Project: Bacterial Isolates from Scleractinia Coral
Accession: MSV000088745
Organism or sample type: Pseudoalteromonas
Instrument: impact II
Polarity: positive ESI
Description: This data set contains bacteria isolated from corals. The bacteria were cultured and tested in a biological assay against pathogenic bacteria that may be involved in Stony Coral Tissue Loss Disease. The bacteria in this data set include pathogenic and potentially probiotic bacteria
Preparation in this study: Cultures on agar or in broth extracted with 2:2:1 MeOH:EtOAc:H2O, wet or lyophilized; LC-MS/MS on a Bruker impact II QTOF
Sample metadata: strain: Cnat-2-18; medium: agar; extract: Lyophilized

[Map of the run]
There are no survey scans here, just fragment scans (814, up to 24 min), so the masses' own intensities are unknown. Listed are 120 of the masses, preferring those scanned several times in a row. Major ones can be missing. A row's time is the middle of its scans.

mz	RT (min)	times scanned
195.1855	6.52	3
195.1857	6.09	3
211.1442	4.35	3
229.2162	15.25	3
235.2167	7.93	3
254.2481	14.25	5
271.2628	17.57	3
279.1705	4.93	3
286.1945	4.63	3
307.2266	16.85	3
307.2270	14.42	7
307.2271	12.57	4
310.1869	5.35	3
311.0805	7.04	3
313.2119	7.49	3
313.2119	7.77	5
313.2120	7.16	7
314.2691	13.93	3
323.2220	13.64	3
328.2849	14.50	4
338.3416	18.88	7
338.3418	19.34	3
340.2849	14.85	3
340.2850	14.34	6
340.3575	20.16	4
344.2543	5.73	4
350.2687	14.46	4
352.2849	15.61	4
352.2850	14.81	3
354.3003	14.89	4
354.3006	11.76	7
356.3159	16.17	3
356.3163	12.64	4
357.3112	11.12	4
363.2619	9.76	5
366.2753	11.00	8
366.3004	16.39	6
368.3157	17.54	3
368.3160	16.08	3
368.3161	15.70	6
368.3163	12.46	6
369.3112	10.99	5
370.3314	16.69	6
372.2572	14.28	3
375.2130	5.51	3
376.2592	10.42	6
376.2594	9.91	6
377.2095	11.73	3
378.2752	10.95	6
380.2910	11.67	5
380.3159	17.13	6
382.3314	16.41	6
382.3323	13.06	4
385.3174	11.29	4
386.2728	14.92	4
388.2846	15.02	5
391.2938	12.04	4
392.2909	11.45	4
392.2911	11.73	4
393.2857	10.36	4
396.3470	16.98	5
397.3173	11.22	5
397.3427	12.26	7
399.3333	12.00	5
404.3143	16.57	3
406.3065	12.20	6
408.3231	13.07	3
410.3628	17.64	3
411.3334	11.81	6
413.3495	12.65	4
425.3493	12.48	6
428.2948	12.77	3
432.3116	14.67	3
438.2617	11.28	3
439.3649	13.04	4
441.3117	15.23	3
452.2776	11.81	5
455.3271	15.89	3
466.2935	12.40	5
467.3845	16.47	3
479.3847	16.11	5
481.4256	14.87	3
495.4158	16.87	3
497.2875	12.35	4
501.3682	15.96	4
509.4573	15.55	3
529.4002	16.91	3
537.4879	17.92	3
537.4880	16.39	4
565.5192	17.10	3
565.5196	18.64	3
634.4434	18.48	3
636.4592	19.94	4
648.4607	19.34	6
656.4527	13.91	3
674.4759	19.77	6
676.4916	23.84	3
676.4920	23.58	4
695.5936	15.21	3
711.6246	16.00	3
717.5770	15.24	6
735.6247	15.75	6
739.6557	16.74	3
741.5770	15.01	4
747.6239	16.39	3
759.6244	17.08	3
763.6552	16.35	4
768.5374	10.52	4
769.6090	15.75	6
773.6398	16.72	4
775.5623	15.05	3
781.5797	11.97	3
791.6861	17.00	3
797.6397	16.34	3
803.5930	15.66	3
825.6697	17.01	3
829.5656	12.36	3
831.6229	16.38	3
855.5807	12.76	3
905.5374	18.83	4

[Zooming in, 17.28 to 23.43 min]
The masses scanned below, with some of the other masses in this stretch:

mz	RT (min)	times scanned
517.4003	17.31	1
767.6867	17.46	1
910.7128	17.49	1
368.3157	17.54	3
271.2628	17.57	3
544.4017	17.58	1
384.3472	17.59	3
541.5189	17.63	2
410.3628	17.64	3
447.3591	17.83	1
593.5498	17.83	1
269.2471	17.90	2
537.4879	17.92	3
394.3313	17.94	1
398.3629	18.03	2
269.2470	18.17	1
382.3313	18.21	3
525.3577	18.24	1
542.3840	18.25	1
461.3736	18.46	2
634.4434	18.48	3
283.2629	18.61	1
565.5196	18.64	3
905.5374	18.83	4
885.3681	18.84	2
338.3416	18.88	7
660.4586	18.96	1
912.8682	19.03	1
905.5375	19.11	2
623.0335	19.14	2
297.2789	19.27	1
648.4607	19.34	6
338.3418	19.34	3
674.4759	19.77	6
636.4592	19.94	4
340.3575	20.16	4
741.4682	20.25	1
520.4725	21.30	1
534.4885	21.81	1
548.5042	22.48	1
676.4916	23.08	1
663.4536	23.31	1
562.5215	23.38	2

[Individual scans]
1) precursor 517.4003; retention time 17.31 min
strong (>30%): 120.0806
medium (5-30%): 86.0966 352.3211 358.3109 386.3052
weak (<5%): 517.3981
Composition C31H53N2O4+; not identified further. Estimated probability 0.96. Likely class: Carboxylic acids and derivatives.
Assigned peaks:
86.0966 C5H12N+
120.0806 C8H10N+
352.3211 C22H42NO2+
358.3109 C24H40NO+
386.3052 C25H40NO2+
517.3981 C31H53N2O4+ precursor
Possible structures for C31H52N2O4 [M+H]+ (probability):
CCCCCCCCCCCCCCCC(=O)NC(Cc1ccccc1)C(=O)NC(CC(C)C)C(=O)O (in silico) (9%)
CC(C)CCCCCCCCCCCCC(=O)NC(Cc1ccccc1)C(=O)NC(CC(C)C)C(=O)O (in silico) (5%)
CCCCCCCCCCCCCCCC(=O)NC(CC(C)C)C(=O)NC(Cc1ccccc1)C(=O)O (in silico) (4%)
none of these (82%)

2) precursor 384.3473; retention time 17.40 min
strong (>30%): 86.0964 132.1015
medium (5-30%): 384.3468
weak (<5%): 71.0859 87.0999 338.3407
Composition C23H46NO3+; not identified further. Estimated probability 1.00. Likely class: Carboxylic acids and derivatives. Possibly formed in the source.
Assigned peaks:
86.0964 C5H12N+
132.1015 C6H14NO2+
384.3468 C23H46NO3+ precursor

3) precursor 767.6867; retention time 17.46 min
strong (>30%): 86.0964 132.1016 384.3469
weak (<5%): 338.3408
Composition C46H91N2O6+; not identified further. Estimated probability 0.99. Likely class: Carboxylic acids and derivatives.
Assigned peaks:
86.0964 C5H12N+
132.1016 C6H14NO2+
384.3469 C23H46NO3+

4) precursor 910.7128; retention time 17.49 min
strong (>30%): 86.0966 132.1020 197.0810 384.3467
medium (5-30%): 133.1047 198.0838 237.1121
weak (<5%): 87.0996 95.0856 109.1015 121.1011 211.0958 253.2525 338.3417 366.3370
Fragments with one fitting formula: 132.1020 C6H14NO2+, 86.0966 C5H12N+. Commonly read as 86.0966 (leucine or isoleucine immonium), though other structures fit.

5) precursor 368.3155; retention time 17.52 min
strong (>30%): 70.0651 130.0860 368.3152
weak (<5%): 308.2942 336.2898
Tentatively methyl (2S)-1-hexadecanoylpyrrolidine-2-carboxylate, CCCCCCCCCCCCCCCC(=O)N1CCCC1C(=O)OC or a related isomer (C22H41NO3, [M+H]+). Estimated probability 0.51.
Assigned peaks:
70.0651 C4H8N+
130.0860 C6H12NO2+
308.2942 C20H38NO+ (C2H4O2 lost)
368.3152 C22H42NO3+ precursor
Possible structures for C22H41NO3 [M+H]+ (probability):
methyl (2S)-1-hexadecanoylpyrrolidine-2-carboxylate, CCCCCCCCCCCCCCCC(=O)N1CCCC1C(=O)OC (42%)
none of these (58%)

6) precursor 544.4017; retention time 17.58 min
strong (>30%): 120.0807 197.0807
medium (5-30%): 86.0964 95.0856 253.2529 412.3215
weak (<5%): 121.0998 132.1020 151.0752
Formula candidates: C33H54NO5+ 0.39. Fragments with one fitting formula: 120.0807 C8H10N+, 95.0856 C7H11+, 86.0964 C5H12N+. Commonly read as 120.0807 (phenylalanine immonium), though other structures fit.

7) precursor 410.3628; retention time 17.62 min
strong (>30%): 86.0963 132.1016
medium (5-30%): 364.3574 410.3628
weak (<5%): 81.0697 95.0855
A weak lead: FA 19:1 amide of leucine, C25H47NO3, [M+H]+. Estimated probability 0.51.
Assigned peaks:
86.0963 C5H12N+
132.1016 C6H14NO2+
364.3574 C24H46NO+ (CH2O2 lost)
410.3628 C25H48NO3+ precursor

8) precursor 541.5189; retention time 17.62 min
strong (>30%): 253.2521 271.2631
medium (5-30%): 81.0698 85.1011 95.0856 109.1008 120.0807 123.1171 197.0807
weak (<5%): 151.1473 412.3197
C34H69O4+: either [2M+H]+ of C17H34O2, whose ion is the main fragment, or one molecule of that size.
Assigned peaks:
81.0698 C6H9+
85.1011 C6H13+
95.0856 C7H11+
109.1008 C8H13+
123.1171 C9H15+
253.2521 C17H33O+
271.2631 C17H35O2+

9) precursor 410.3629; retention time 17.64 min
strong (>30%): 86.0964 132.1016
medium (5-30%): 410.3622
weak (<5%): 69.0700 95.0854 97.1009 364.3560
A weak lead: FA 19:1 amide of leucine, C25H47NO3, [M+H]+. Estimated probability 0.51.
Assigned peaks:
86.0964 C5H12N+
95.0854 C7H11+
132.1016 C6H14NO2+
364.3560 C24H46NO+ (CH2O2 lost)
410.3622 C25H48NO3+ precursor

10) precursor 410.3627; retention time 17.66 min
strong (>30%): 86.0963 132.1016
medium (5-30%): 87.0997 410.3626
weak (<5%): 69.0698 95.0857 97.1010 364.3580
A weak lead: FA 19:1 amide of leucine, C25H47NO3, [M+H]+. Estimated probability 0.51.
Assigned peaks:
86.0963 C5H12N+
95.0857 C7H11+
132.1016 C6H14NO2+
364.3580 C24H46NO+ (CH2O2 lost)
410.3626 C25H48NO3+ precursor

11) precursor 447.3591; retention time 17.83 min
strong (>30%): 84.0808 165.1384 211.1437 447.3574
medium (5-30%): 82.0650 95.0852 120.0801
Best ion formula, uncertain: C27H47N2O3+. Estimated probability 0.86.
Assigned peaks:
82.0650 C5H8N+
84.0808 C5H10N+
95.0852 C7H11+
120.0801 C8H10N+
165.1384 C10H17N2+
211.1437 C11H19N2O2+
447.3574 C27H47N2O3+ precursor

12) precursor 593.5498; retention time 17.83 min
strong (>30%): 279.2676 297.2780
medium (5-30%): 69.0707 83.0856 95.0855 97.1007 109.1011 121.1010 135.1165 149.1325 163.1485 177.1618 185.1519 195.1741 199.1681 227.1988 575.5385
Composition C38H73O4+; not identified further. Estimated probability 0.97.
Assigned peaks:
69.0707 C5H9+
83.0856 C6H11+
95.0855 C7H11+
97.1007 C7H13+
109.1011 C8H13+
121.1010 C9H13+
135.1165 C10H15+
149.1325 C11H17+
163.1485 C12H19+
195.1741 C13H23O+
199.1681 C12H23O2+
279.2676 C19H35O+
297.2780 C19H37O2+
575.5385 C38H71O3+ (H2O lost)

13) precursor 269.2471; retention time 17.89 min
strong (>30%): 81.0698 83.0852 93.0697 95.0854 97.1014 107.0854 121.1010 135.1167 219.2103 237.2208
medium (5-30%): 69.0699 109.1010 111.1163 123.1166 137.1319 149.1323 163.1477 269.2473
Composition C17H33O2+; not identified further. Estimated probability 1.00. Likely class: Fatty Acyls. Possibly formed in the source.
Assigned peaks:
69.0699 C5H9+
81.0698 C6H9+
83.0852 C6H11+
93.0697 C7H9+
95.0854 C7H11+
97.1014 C7H13+
107.0854 C8H11+
109.1010 C8H13+
111.1163 C8H15+
121.1010 C9H13+
123.1166 C9H15+
135.1167 C10H15+
137.1319 C10H17+
219.2103 C16H27+
237.2208 C16H29O+ (CH4O lost)
269.2473 C17H33O2+ precursor

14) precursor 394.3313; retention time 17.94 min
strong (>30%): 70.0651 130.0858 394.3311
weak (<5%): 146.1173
Ion C24H44NO3+, likely [M+H]+ of C24H43NO3; structure open. Estimated probability 0.85.
Assigned peaks:
70.0651 C4H8N+
130.0858 C6H12NO2+
146.1173 C7H16NO2+
394.3311 C24H44NO3+ precursor
Possible structures for C24H43NO3 [M+H]+ (probability):
methyl (2S)-1-octadec-9-enoylpyrrolidine-2-carboxylate, CCCCCCCCC=CCCCCCCCC(=O)N1CCCC1C(=O)OC (42%)
none of these (58%)

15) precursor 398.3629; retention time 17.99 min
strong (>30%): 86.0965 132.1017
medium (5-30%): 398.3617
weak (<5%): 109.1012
[M+H]+ of C24H47NO3; probably 4-methyl-2-(octadecanoylamino)pentanoic acid, CCCCCCCCCCCCCCCCCC(=O)NC(CC(C)C)C(=O)O or a near isomer. Estimated probability 0.76. Likely class: Carboxylic acids and derivatives.
Assigned peaks:
86.0965 C5H12N+
132.1017 C6H14NO2+
398.3617 C24H48NO3+ precursor
Possible structures for C24H47NO3 [M+H]+ (probability):
4-methyl-2-(octadecanoylamino)pentanoic acid, CCCCCCCCCCCCCCCCCC(=O)NC(CC(C)C)C(=O)O (42%)
none of these (58%)

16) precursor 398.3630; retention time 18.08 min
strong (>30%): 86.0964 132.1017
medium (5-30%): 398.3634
Ion C24H48NO3+, likely [M+H]+ of C24H47NO3; structure open. Estimated probability 0.77. Likely class: Carboxylic acids and derivatives.
Assigned peaks:
86.0964 C5H12N+
132.1017 C6H14NO2+
398.3634 C24H48NO3+ precursor
Possible structures for C24H47NO3 [M+H]+ (probability):
2-(octadecanoylamino)hexanoic acid, CCCCCCCCCCCCCCCCCC(=O)NC(CCCC)C(=O)O (23%)
4-methyl-2-(octadecanoylamino)pentanoic acid, CCCCCCCCCCCCCCCCCC(=O)NC(CC(C)C)C(=O)O (17%)
3-methyl-2-(octadecanoylamino)pentanoic acid, CCCCCCCCCCCCCCCCCC(=O)NC(C(=O)O)C(C)CC (9%)
none of these (51%)

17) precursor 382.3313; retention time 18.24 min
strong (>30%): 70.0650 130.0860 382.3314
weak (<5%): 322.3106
Ion C23H44NO3+, likely [M+H]+ of C23H43NO3; structure open. Estimated probability 0.97.
Assigned peaks:
70.0650 C4H8N+
130.0860 C6H12NO2+
382.3314 C23H44NO3+ precursor

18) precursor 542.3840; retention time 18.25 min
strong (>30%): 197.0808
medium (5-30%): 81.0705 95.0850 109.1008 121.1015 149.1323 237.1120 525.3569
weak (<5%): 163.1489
Ion C33H52NO5+, likely [M+NH4]+ of C33H48O5; structure open. Estimated probability 0.72.
Assigned peaks:
81.0705 C6H9+
95.0850 C7H11+
109.1008 C8H13+
121.1015 C9H13+
149.1323 C11H17+
163.1489 C12H19+
197.0808 C10H13O4+
237.1120 C13H17O4+
525.3569 C33H49O5+ (NH3 lost)

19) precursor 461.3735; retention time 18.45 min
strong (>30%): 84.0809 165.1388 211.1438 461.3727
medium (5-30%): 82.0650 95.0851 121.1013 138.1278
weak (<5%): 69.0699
Composition C28H49N2O3+; not identified further. Estimated probability 0.96.
Assigned peaks:
82.0650 C5H8N+
84.0809 C5H10N+
95.0851 C7H11+
121.1013 C9H13+
138.1278 C9H16N+
165.1388 C10H17N2+
211.1438 C11H19N2O2+
461.3727 C28H49N2O3+ precursor

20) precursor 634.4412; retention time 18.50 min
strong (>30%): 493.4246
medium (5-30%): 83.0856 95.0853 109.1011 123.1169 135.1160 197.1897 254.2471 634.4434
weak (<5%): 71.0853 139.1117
Level 3: PE 28:1 | C33H64NO8P | [M+H]+.
Assigned peaks:
83.0856 C6H11+
95.0853 C7H11+
109.1011 C8H13+
123.1169 C9H15+
135.1160 C10H15+
139.1117 C9H15O+
197.1897 C13H25O+
254.2471 C16H32NO+
493.4246 C31H57O4+
634.4434 C33H65NO8P+ precursor

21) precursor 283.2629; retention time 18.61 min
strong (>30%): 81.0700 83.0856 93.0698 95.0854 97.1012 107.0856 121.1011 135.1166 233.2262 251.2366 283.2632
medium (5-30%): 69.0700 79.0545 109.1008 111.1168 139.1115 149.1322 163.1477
Composition C18H35O2+; not identified further. Estimated probability 1.00. Likely class: Fatty Acyls.
Assigned peaks:
69.0700 C5H9+
79.0545 C6H7+
81.0700 C6H9+
83.0856 C6H11+
93.0698 C7H9+
95.0854 C7H11+
97.1012 C7H13+
107.0856 C8H11+
109.1008 C8H13+
111.1168 C8H15+
121.1011 C9H13+
135.1166 C10H15+
139.1115 C9H15O+
149.1322 C11H17+
233.2262 C17H29+
251.2366 C17H31O+ (CH4O lost)
283.2632 C18H35O2+ precursor

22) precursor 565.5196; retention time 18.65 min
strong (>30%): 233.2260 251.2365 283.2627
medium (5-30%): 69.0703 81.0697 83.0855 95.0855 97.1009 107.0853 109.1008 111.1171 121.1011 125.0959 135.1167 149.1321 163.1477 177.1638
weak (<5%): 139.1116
Composition C36H69O4+; not identified further. Estimated probability 1.00. Likely class: Fatty Acyls.
Assigned peaks:
69.0703 C5H9+
81.0697 C6H9+
83.0855 C6H11+
95.0855 C7H11+
97.1009 C7H13+
107.0853 C8H11+
109.1008 C8H13+
111.1171 C8H15+
121.1011 C9H13+
125.0959 C8H13O+
135.1167 C10H15+
139.1116 C9H15O+
149.1321 C11H17+
163.1477 C12H19+
177.1638 C13H21+
233.2260 C17H29+
251.2365 C17H31O+
283.2627 C18H35O2+

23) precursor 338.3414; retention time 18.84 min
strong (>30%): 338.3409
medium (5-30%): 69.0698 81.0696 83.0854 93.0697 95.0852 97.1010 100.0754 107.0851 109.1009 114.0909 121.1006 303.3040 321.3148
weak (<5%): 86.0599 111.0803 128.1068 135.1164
Ion C22H44NO+, likely [M+H]+ of C22H43NO; structure open. Estimated probability 0.95. Likely class: Fatty Acyls.
Assigned peaks:
69.0698 C5H9+
81.0696 C6H9+
83.0854 C6H11+
86.0599 C4H8NO+
93.0697 C7H9+
95.0852 C7H11+
97.1010 C7H13+
100.0754 C5H10NO+
107.0851 C8H11+
109.1009 C8H13+
111.0803 C7H11O+
114.0909 C6H12NO+
121.1006 C9H13+
128.1068 C7H14NO+
135.1164 C10H15+
303.3040 C22H39+ (H2O + NH3 lost)
321.3148 C22H41O+ (NH3 lost)
338.3409 C22H44NO+ precursor

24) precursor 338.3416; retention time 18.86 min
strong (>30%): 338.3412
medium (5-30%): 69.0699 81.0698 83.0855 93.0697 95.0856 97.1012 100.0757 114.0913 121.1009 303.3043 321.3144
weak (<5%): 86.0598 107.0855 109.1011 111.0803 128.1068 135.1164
Ion C22H44NO+, likely [M+H]+ of C22H43NO; structure open. Estimated probability 0.95. Likely class: Fatty Acyls.
Assigned peaks:
69.0699 C5H9+
81.0698 C6H9+
83.0855 C6H11+
86.0598 C4H8NO+
93.0697 C7H9+
95.0856 C7H11+
97.1012 C7H13+
100.0757 C5H10NO+
107.0855 C8H11+
109.1011 C8H13+
111.0803 C7H11O+
114.0913 C6H12NO+
121.1009 C9H13+
128.1068 C7H14NO+
135.1164 C10H15+
303.3043 C22H39+ (H2O + NH3 lost)
321.3144 C22H41O+ (NH3 lost)
338.3412 C22H44NO+ precursor

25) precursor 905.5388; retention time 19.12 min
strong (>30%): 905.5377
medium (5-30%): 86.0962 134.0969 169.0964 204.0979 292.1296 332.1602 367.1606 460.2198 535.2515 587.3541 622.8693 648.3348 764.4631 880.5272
Fragments with one fitting formula: 134.0969 C9H12N+, 86.0962 C5H12N+. Commonly read as 86.0962 (leucine or isoleucine immonium), though other structures fit.

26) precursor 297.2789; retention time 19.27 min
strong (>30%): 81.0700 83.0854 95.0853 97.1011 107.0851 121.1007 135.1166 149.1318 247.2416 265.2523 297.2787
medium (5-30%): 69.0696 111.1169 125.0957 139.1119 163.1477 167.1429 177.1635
Ion C19H37O2+, likely [M+H]+ of C19H36O2; structure open. Estimated probability 0.81. Likely class: Fatty Acyls.
Assigned peaks:
69.0696 C5H9+
81.0700 C6H9+
83.0854 C6H11+
95.0853 C7H11+
97.1011 C7H13+
107.0851 C8H11+
111.1169 C8H15+
121.1007 C9H13+
125.0957 C8H13O+
135.1166 C10H15+
139.1119 C9H15O+
149.1318 C11H17+
163.1477 C12H19+
167.1429 C11H19O+
247.2416 C18H31+
265.2523 C18H33O+ (CH4O lost)
297.2787 C19H37O2+ precursor

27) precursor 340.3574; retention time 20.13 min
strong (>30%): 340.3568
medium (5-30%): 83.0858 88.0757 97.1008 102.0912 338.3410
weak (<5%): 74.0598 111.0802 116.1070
Composition C22H46NO+; not identified further. Estimated probability 1.00. Likely class: Fatty Acyls.
Assigned peaks:
74.0598 C3H8NO+
83.0858 C6H11+
88.0757 C4H10NO+
97.1008 C7H13+
102.0912 C5H12NO+
111.0802 C7H11O+
116.1070 C6H14NO+
340.3568 C22H46NO+ precursor

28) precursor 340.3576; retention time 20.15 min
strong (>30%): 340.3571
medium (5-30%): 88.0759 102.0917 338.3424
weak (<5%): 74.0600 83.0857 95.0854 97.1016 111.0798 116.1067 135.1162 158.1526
Tentatively Docosanamide, CCCCCCCCCCCCCCCCCCCCCC(N)=O or a related isomer (C22H45NO, [M+H]+). Estimated probability 0.68. Likely class: Fatty Acyls.
Assigned peaks:
74.0600 C3H8NO+
83.0857 C6H11+
88.0759 C4H10NO+
95.0854 C7H11+
97.1016 C7H13+
102.0917 C5H12NO+
111.0798 C7H11O+
116.1067 C6H14NO+
135.1162 C10H15+
340.3571 C22H46NO+ precursor

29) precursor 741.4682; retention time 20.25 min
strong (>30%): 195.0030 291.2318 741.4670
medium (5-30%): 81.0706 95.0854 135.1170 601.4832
Ion C38H71NaO10P+, likely [M+Na]+ of C38H71O10P; structure open. Estimated probability 0.93. Likely class: Glycerophospholipids.
Assigned peaks:
81.0706 C6H9+
95.0854 C7H11+
135.1170 C10H15+
195.0030 C3H9NaO6P+
291.2318 C19H31O2+
601.4832 C36H66NaO5+
741.4670 C38H71NaO10P+ precursor

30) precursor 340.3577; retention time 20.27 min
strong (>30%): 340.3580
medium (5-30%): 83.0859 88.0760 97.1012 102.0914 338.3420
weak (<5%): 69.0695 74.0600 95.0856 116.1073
Composition C22H46NO+; not identified further. Estimated probability 1.00. Likely class: Fatty Acyls.
Assigned peaks:
69.0695 C5H9+
74.0600 C3H8NO+
83.0859 C6H11+
88.0760 C4H10NO+
95.0856 C7H11+
97.1012 C7H13+
102.0914 C5H12NO+
116.1073 C6H14NO+
340.3580 C22H46NO+ precursor

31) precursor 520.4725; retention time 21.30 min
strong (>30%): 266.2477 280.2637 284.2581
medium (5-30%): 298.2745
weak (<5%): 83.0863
Best ion formula, uncertain: C33H62NO3+. Estimated probability 0.84.
Assigned peaks:
83.0863 C6H11+
266.2477 C17H32NO+
280.2637 C18H34NO+
284.2581 C17H34NO2+
298.2745 C18H36NO2+

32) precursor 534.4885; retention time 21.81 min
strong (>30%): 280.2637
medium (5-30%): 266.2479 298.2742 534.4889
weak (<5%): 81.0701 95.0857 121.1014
Ion C34H64NO3+, likely [M+H]+ of C34H63NO3; structure open. Estimated probability 0.81.
Assigned peaks:
266.2479 C17H32NO+
280.2637 C18H34NO+
298.2742 C18H36NO2+
534.4889 C34H64NO3+ precursor

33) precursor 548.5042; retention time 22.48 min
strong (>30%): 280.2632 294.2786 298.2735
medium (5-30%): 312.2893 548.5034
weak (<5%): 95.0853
Composition C35H66NO3+; not identified further. Estimated probability 0.95.
Assigned peaks:
95.0853 C7H11+
280.2632 C18H34NO+
294.2786 C19H36NO+
298.2735 C18H36NO2+
312.2893 C19H38NO2+
548.5034 C35H66NO3+ precursor

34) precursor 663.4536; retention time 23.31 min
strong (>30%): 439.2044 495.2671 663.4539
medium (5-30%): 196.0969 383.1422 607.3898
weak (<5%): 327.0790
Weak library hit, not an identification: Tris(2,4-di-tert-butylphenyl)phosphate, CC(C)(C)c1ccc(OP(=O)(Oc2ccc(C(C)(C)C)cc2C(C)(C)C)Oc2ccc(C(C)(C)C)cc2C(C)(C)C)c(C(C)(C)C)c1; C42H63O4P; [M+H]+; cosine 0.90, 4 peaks. Mass differences fit C4H8 to 607.3898.

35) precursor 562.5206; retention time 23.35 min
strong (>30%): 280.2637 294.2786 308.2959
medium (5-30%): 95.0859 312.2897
Best ion formula, uncertain: C36H68NO3+. Estimated probability 0.84.
Assigned peaks:
95.0859 C7H11+
280.2637 C18H34NO+
294.2786 C19H36NO+
308.2959 C20H38NO+
312.2897 C19H38NO2+

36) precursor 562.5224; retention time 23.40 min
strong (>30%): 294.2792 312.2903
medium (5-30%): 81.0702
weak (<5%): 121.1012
Best ion formula, uncertain: C36H68NO3+. This scan alone may not settle the call. Estimated probability 0.81.
Assigned peaks:
81.0702 C6H9+
121.1012 C9H13+
294.2792 C19H36NO+
312.2903 C19H38NO2+

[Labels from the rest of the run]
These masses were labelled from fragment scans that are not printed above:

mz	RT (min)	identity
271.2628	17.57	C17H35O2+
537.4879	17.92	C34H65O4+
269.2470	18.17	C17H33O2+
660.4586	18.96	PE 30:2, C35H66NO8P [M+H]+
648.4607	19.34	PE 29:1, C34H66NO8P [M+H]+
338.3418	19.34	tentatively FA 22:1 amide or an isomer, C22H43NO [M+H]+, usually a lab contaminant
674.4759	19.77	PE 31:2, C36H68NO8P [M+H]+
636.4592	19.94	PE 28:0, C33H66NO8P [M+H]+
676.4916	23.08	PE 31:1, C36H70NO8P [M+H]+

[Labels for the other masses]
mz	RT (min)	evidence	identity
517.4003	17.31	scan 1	C31H53N2O4+
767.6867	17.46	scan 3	C46H91N2O6+
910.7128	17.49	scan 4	no label
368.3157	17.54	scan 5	tentatively methyl (2S)-1-hexadecanoylpyrrolidine-2-carboxylate or an isomer, C22H41NO3 [M+H]+
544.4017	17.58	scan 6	no label
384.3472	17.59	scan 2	C23H46NO3+
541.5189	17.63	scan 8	C34H69O4+
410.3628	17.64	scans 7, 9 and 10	tentatively FA 19:1 amide of leucine, C25H47NO3 [M+H]+
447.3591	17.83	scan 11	tentatively C27H47N2O3+
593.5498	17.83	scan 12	C38H73O4+
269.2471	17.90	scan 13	C17H33O2+
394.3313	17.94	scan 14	probably C24H43NO3 [M+H]+
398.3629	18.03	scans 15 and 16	likely 4-methyl-2-(octadecanoylamino)pentanoic acid or an isomer, C24H47NO3 [M+H]+
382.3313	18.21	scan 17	probably C23H43NO3 [M+H]+
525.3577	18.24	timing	probably [M+H]+ of the molecule that gives 542.3840 (C33H48O5)
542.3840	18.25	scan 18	probably C33H48O5 [M+NH4]+
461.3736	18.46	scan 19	C28H49N2O3+
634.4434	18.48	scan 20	PE 28:1, C33H64NO8P [M+H]+
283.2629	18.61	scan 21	C18H35O2+
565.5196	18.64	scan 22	C36H69O4+
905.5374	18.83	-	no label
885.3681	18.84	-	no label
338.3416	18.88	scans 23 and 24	probably C22H43NO [M+H]+
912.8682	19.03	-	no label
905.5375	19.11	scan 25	no label
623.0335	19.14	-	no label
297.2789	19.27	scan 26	probably C19H36O2 [M+H]+
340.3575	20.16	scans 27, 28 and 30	tentatively Docosanamide or an isomer, C22H45NO [M+H]+, usually a lab contaminant
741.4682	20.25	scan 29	probably C38H71O10P [M+Na]+
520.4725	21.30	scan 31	tentatively C33H62NO3+
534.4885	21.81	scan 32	probably C34H63NO3 [M+H]+
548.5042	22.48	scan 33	C35H66NO3+
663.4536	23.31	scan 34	no label
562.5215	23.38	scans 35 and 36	tentatively C36H68NO3+

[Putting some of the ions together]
- At 18.25 min, 2 masses probably come from one molecule, C33H48O5: 542.3840 [M+NH4]+ and 525.3577 [M+H]+.